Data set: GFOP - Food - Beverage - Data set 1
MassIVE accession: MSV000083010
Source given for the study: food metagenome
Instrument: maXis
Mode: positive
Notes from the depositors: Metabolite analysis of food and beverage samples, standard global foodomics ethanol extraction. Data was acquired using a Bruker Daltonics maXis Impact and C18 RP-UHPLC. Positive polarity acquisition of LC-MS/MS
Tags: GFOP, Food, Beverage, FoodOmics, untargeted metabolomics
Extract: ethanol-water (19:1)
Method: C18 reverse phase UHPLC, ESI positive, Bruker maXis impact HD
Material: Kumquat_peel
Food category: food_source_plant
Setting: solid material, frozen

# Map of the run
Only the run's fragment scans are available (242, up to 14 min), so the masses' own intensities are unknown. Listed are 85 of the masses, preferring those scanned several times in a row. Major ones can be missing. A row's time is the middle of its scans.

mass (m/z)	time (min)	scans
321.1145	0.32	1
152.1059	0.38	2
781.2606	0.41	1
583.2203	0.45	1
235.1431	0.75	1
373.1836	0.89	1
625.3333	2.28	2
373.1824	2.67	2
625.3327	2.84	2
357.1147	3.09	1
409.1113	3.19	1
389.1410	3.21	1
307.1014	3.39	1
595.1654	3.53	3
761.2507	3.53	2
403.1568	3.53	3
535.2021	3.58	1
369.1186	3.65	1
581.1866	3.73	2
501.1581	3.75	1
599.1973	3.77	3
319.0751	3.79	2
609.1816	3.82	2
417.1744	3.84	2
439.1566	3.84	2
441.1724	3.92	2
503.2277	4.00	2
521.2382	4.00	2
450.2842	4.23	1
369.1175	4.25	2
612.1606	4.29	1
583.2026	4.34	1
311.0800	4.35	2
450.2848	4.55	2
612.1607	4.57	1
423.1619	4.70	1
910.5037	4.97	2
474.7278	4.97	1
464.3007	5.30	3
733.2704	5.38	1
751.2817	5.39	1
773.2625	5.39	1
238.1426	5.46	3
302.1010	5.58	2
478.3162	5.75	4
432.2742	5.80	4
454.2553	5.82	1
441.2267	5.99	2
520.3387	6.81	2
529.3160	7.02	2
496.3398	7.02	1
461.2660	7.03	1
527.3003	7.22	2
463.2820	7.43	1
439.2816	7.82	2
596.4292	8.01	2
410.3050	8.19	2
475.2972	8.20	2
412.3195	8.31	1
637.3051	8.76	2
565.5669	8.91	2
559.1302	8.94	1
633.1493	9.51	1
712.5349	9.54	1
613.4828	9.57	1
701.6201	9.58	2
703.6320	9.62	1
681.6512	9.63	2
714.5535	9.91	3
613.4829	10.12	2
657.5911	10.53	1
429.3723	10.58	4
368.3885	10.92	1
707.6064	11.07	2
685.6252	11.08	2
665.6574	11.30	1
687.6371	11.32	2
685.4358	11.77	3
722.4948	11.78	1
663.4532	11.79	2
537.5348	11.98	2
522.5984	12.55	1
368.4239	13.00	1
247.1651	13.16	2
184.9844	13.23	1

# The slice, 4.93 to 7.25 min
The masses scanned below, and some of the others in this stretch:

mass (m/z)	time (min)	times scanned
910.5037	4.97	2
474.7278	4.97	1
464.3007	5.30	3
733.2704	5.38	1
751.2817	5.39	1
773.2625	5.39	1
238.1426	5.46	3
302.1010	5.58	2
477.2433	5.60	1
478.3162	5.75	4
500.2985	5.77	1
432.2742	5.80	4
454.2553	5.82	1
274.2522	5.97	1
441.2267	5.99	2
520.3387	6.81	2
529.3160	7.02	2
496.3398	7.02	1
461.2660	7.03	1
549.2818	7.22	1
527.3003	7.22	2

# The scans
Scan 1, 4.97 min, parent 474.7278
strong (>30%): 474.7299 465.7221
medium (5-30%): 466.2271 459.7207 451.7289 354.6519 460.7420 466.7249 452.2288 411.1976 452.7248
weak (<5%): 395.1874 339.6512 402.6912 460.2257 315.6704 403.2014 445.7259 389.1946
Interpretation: Reads as inorganic or metal-containing ion.

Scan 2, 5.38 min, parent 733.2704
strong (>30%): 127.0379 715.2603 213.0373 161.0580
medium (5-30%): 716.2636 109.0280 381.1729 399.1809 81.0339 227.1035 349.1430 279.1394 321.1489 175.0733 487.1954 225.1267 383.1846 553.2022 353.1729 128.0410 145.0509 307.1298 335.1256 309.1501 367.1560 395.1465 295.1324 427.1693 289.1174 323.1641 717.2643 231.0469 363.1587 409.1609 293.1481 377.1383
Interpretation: Tentative composition C36H45O16+.
Peak assignments: 81.0339: C5H5O+; 109.0280: C6H5O2+; 127.0379: C6H7O3+; 161.0580: C10H9O2+; 175.0733: C11H11O2+; 213.0373: C9H9O6+; 225.1267: C16H17O+; 295.1324: C19H19O3+; 307.1298: C20H19O3+; 323.1641: C21H23O3+; 335.1256: C21H19O4+; 349.1430: C22H21O4+; 353.1729: C22H25O4+; 363.1587: C23H23O4+; 367.1560: C15H27O10+; 377.1383: C23H21O5+; 381.1729: C16H29O10+; 383.1846: C23H27O5+; 395.1465: C23H23O6+; 409.1609: C24H25O6+; 487.1954: C26H31O9+; 553.2022: C30H33O10+

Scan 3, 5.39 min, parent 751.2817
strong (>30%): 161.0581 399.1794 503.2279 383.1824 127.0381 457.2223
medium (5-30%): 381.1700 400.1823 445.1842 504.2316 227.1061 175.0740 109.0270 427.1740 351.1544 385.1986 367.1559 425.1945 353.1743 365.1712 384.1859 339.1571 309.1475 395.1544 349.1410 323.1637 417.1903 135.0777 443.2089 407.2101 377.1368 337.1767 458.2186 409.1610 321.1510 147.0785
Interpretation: Tentative composition C36H47O17+.
Peak assignments: 109.0270: C6H5O2+; 127.0381: C6H7O3+; 161.0581: C10H9O2+; 175.0740: C11H11O2+; 227.1061: C15H15O2+; 309.1475: C20H21O3+; 321.1510: C14H25O8+; 323.1637: C21H23O3+; 337.1767: C22H25O3+; 339.1571: C21H23O4+; 349.1410: C22H21O4+; 353.1743: C22H25O4+; 365.1712: C23H25O4+; 367.1559: C15H27O10+; 377.1368: C23H21O5+; 383.1824: C23H27O5+; 385.1986: C23H29O5+; 395.1544: C16H27O11+; 399.1794: C23H27O6+; 409.1610: C24H25O6+; 417.1903: C23H29O7+; 425.1945: C25H29O6+; 427.1740: C24H27O7+; 443.2089: C18H35O12+; 445.1842: C24H29O8+; 457.2223: C26H33O7+; 458.2186: C33H30O2+•

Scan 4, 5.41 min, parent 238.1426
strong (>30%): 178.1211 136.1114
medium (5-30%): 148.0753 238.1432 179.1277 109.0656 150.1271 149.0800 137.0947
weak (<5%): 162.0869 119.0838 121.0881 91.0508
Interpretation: C13H20NO3+; most likely C13H19NO3 as [M+H]+. No structure assigned.
Peak assignments: 136.1114: C9H14N+; 137.0947: C9H13O+; 148.0753: C9H10NO+ (C4H10O2 lost); 150.1271: C10H16N+ (C3H4O3 lost); 178.1211: C11H16NO+ (C2H4O2 lost); 238.1432: C13H20NO3+ (precursor)

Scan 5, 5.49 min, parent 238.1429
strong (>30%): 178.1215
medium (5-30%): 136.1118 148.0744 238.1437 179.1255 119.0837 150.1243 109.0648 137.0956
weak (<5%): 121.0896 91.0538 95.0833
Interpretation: C13H20NO3+; most likely C13H19NO3 as [M+H]+. No structure assigned.
Peak assignments: 91.0538: C7H7+; 109.0648: C7H9O+; 136.1118: C9H14N+; 137.0956: C9H13O+; 148.0744: C9H10NO+ (C4H10O2 lost); 178.1215: C11H16NO+ (C2H4O2 lost); 238.1437: C13H20NO3+ (precursor)

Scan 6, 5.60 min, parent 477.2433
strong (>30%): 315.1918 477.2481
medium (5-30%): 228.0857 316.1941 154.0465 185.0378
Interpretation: C24H38NaO8+; most likely C24H38O8 as [M+Na]+. No structure assigned. This scan alone may not settle the call.
Peak assignments: 315.1918: C18H28NaO3+; 477.2481: C24H38NaO8+ (precursor)

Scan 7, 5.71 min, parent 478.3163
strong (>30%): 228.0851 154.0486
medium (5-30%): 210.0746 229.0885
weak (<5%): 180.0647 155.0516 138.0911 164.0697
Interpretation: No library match. Formula candidates: C27H44NO6+, score 0.50; C24H48NO6S+, score 0.30. If C27H44NO6+: assigned ions: 228.0851 C10H14NO5+, 210.0746 C10H12NO4+, 180.0647 C9H10NO3+, 154.0486 C7H8NO3+.

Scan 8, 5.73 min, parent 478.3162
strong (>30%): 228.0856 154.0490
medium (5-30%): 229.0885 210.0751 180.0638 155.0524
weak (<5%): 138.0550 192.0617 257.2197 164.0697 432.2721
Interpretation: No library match. Formula candidates: C27H44NO6+, score 0.39.

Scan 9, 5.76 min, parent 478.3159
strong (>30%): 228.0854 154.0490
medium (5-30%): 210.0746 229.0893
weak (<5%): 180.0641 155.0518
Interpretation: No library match. Formula candidates: C24H48NO6S+, score 0.09.

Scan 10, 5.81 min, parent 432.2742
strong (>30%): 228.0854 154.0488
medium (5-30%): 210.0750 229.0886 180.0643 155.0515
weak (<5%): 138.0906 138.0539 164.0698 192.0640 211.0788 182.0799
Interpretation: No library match. Formula candidates: C25H38NO5+, score 0.72; C22H42NO5S+, score 0.09. If C25H38NO5+: fragments: 228.0854 C10H14NO5+, 210.0750 C10H12NO4+, 180.0643 C9H10NO3+, 164.0698 C9H10NO2+, 154.0488 C7H8NO3+, 138.0906 C8H12NO+, 138.0539 C7H8NO2+.

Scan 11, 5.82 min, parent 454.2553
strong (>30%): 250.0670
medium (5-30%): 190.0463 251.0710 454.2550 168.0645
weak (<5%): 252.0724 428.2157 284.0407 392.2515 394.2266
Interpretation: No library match. Formula candidates: C18H42NNaO8P+, score 0.74. If C18H42NNaO8P+: fragments: 250.0670 C5H17NO8P+, 168.0645 C8H10NO3+.

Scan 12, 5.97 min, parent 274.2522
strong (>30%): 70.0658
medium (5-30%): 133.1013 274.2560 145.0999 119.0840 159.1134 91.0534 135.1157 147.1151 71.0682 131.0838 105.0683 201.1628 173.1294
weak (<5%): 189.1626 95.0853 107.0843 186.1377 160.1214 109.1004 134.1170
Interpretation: Tentative composition C19H32N+.

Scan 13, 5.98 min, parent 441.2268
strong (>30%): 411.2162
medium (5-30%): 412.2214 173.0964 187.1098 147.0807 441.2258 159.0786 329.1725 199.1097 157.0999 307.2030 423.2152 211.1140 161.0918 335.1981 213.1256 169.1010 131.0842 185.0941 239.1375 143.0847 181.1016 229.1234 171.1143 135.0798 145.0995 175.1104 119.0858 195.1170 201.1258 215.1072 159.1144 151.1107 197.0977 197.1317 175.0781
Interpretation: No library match. No confident formula. Losses from the precursor: CH2O to 411.2162. Fragments with one fitting formula: 169.1010 C13H13+, 157.0999 C12H13+, 145.0995 C11H13+, 143.0847 C11H11+, 131.0842 C10H11+, 119.0858 C9H11+.

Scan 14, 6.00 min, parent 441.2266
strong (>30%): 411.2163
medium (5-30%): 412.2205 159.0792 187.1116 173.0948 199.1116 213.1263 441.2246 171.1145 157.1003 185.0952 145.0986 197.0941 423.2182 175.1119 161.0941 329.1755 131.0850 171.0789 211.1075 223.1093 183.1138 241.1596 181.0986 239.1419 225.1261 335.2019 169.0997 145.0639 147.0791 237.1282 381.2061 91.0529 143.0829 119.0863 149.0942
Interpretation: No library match. Formula candidates: C23H35N2NaO3P+, score 0.11. Losses from the precursor: CH2O to 411.2163. Fragments with one fitting formula: 169.0997 C13H13+, 157.1003 C12H13+, 131.0850 C10H11+, 91.0529 C7H7+.

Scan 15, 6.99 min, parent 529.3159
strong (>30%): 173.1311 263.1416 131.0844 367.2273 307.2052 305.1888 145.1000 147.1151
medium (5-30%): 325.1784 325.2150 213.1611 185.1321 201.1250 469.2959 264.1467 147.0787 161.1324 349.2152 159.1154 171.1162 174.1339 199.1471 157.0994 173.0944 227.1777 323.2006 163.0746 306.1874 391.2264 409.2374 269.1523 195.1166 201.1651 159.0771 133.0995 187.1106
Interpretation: Tentative composition C31H45O7+.
Peak assignments: 131.0844: C10H11+; 133.0995: C10H13+; 145.1000: C11H13+; 147.0787: C10H11O+; 147.1151: C11H15+; 157.0994: C12H13+; 159.1154: C12H15+; 161.1324: C12H17+; 163.0746: C10H11O2+; 171.1162: C13H15+; 173.0944: C12H13O+; 173.1311: C13H17+; 185.1321: C14H17+; 187.1106: C13H15O+; 195.1166: C15H15+; 199.1471: C15H19+; 201.1250: C14H17O+; 227.1777: C17H23+; 263.1416: C19H19O+; 269.1523: C18H21O2+; 305.1888: C22H25O+; 307.2052: C22H27O+; 323.2006: C22H27O2+; 325.1784: C21H25O3+; 325.2150: C22H29O2+; 349.2152: C24H29O2+; 409.2374: C26H33O4+

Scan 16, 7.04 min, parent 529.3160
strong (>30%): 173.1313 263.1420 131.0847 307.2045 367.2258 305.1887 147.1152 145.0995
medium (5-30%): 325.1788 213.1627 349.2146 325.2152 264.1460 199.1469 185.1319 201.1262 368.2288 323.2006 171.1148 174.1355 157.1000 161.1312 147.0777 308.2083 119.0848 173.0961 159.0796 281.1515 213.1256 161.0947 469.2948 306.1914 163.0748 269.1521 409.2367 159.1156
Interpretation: Tentative composition C31H45O7+.
Peak assignments: 119.0848: C9H11+; 131.0847: C10H11+; 145.0995: C11H13+; 147.1152: C11H15+; 157.1000: C12H13+; 159.0796: C11H11O+; 159.1156: C12H15+; 161.0947: C11H13O+; 161.1312: C12H17+; 163.0748: C10H11O2+; 173.0961: C12H13O+; 173.1313: C13H17+; 185.1319: C14H17+; 199.1469: C15H19+; 201.1262: C14H17O+; 213.1256: C15H17O+; 213.1627: C16H21+; 263.1420: C19H19O+; 269.1521: C18H21O2+; 281.1515: C19H21O2+; 305.1887: C22H25O+; 307.2045: C22H27O+; 323.2006: C22H27O2+; 325.1788: C21H25O3+; 325.2152: C22H29O2+; 349.2146: C24H29O2+; 367.2258: C24H31O3+; 409.2367: C26H33O4+; 469.2948: C29H41O5+ (C2H4O2 lost)

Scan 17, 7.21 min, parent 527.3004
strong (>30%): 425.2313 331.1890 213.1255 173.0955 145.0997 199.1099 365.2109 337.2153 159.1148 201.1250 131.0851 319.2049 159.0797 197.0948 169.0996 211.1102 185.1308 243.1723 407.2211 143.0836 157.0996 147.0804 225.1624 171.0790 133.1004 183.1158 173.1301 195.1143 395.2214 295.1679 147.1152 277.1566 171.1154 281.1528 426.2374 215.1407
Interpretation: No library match. Formula candidates: C31H43O7+, score 0.51. If C31H43O7+: assigned ions: 425.2313 C26H33O5+, 407.2211 C26H31O4+, 395.2214 C25H31O4+, 365.2109 C24H29O3+, 337.2153 C23H29O2+, 331.1890 C20H27O4+, 319.2049 C23H27O+, 295.1679 C20H23O2+, 281.1528 C19H21O2+, 277.1566 C20H21O+, 243.1723 C17H23O+, 225.1624 C17H21+, 215.1407 C15H19O+, 213.1255 C15H17O+, 211.1102 C15H15O+, 201.1250 C14H17O+, 199.1099 C14H15O+, 197.0948 C14H13O+, 185.1308 C14H17+, 183.1158 C14H15+, 173.0955 C12H13O+, 171.1154 C13H15+, 171.0790 C12H11O+, 169.0996 C13H13+, 159.0797 C11H11O+, 157.0996 C12H13+, 147.1152 C11H15+, 147.0804 C10H11O+, 145.0997 C11H13+, 133.1004 C10H13+, 131.0851 C10H11+.

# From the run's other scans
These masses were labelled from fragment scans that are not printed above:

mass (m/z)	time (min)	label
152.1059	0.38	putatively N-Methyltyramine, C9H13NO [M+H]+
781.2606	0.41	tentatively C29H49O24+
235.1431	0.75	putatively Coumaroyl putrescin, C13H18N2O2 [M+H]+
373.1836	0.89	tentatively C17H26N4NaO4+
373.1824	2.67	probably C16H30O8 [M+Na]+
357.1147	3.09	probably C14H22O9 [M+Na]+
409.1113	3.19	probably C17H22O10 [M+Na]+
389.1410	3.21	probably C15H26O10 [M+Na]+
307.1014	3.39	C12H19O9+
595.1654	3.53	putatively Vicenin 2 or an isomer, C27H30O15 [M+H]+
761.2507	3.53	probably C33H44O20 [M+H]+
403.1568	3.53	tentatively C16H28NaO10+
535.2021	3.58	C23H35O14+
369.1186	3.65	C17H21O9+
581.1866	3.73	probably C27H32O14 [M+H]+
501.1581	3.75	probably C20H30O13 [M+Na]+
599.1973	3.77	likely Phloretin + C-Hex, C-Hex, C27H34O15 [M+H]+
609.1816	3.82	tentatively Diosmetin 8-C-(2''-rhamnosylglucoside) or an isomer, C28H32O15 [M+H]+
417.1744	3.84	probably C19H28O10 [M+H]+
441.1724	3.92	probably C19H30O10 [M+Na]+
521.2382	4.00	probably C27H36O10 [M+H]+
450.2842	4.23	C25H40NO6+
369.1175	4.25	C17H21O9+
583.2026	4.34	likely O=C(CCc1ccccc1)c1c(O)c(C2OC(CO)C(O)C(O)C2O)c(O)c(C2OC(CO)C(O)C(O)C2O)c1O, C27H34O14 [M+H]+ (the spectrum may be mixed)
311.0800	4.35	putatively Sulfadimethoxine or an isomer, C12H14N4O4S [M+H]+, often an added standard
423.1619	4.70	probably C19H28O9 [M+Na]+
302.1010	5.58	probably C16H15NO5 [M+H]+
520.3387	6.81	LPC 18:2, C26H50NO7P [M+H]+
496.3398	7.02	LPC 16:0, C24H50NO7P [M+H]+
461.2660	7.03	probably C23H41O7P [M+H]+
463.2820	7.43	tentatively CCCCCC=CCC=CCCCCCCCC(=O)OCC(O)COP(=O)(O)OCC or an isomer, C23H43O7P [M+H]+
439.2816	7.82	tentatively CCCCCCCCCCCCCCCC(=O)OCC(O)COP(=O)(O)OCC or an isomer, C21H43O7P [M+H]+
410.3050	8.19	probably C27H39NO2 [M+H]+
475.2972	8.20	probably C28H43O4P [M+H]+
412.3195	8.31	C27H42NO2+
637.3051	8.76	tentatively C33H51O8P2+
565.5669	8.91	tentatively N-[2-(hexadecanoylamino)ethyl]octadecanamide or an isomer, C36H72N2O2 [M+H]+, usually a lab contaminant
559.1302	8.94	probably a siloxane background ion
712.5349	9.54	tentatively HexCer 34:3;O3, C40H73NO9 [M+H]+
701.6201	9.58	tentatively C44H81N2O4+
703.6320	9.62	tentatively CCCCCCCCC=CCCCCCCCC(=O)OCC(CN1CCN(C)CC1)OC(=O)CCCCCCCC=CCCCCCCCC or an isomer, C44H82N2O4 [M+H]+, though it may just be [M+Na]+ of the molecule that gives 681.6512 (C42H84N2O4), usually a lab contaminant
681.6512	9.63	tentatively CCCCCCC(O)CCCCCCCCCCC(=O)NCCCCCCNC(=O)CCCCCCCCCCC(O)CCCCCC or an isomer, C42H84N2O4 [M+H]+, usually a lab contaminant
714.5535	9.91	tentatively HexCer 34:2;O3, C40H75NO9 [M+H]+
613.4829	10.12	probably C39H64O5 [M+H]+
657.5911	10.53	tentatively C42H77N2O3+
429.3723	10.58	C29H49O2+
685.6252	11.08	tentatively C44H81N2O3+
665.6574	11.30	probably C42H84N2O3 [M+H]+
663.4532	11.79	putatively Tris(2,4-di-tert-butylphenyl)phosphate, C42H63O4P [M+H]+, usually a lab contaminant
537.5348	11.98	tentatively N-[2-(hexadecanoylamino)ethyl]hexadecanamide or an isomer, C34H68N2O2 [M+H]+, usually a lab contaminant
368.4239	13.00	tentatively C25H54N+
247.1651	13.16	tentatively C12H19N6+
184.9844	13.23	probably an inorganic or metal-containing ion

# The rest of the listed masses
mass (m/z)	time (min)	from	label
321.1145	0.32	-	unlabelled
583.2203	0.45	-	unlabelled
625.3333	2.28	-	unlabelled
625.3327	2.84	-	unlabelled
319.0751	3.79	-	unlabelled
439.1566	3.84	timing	probably [M+Na]+ of the molecule that gives 417.1744 (C19H28O10)
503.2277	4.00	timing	probably [M+H-H2O]+ of the molecule that gives 521.2382 (C27H36O10)
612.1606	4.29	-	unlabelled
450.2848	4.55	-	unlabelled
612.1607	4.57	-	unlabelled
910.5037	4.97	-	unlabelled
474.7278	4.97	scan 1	probably an inorganic or metal-containing ion
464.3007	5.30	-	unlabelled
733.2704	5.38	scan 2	tentatively C36H45O16+
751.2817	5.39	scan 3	tentatively C36H47O17+
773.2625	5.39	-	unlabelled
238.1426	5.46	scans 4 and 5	probably C13H19NO3 [M+H]+
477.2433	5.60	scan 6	probably C24H38O8 [M+Na]+
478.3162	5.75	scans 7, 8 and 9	unlabelled
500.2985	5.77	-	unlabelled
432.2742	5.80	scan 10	unlabelled
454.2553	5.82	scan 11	unlabelled
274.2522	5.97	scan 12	tentatively C19H32N+
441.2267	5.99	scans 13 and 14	unlabelled
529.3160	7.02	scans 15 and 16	tentatively C31H45O7+
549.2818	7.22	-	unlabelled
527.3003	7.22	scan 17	unlabelled
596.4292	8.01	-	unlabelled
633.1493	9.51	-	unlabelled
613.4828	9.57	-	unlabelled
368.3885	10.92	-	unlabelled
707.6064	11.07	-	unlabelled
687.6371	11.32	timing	probably [M+Na]+ of the molecule that gives 665.6574 (C42H84N2O3)
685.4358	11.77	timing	probably [M+Na]+ of the molecule that gives 663.4532 (putatively Tris(2,4-di-tert-butylphenyl)phosphate), usually a lab contaminant
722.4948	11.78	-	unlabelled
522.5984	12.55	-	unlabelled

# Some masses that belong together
- At 3.84 min, 2 masses probably come from one molecule, C19H28O10: 417.1744 [M+H]+ and 439.1566 [M+Na]+.
- At 4.00 min, 2 masses probably come from one molecule, C27H36O10: 521.2382 [M+H]+ and 503.2277 [M+H-H2O]+.
- At 11.30 min, 2 masses probably come from one molecule, C42H84N2O3: 665.6574 [M+H]+ and 687.6371 [M+Na]+.
- At 11.79 min, 2 masses probably come from one molecule, putatively Tris(2,4-di-tert-butylphenyl)phosphate (C42H63O4P), usually a lab contaminant: 663.4532 [M+H]+ and 685.4358 [M+Na]+.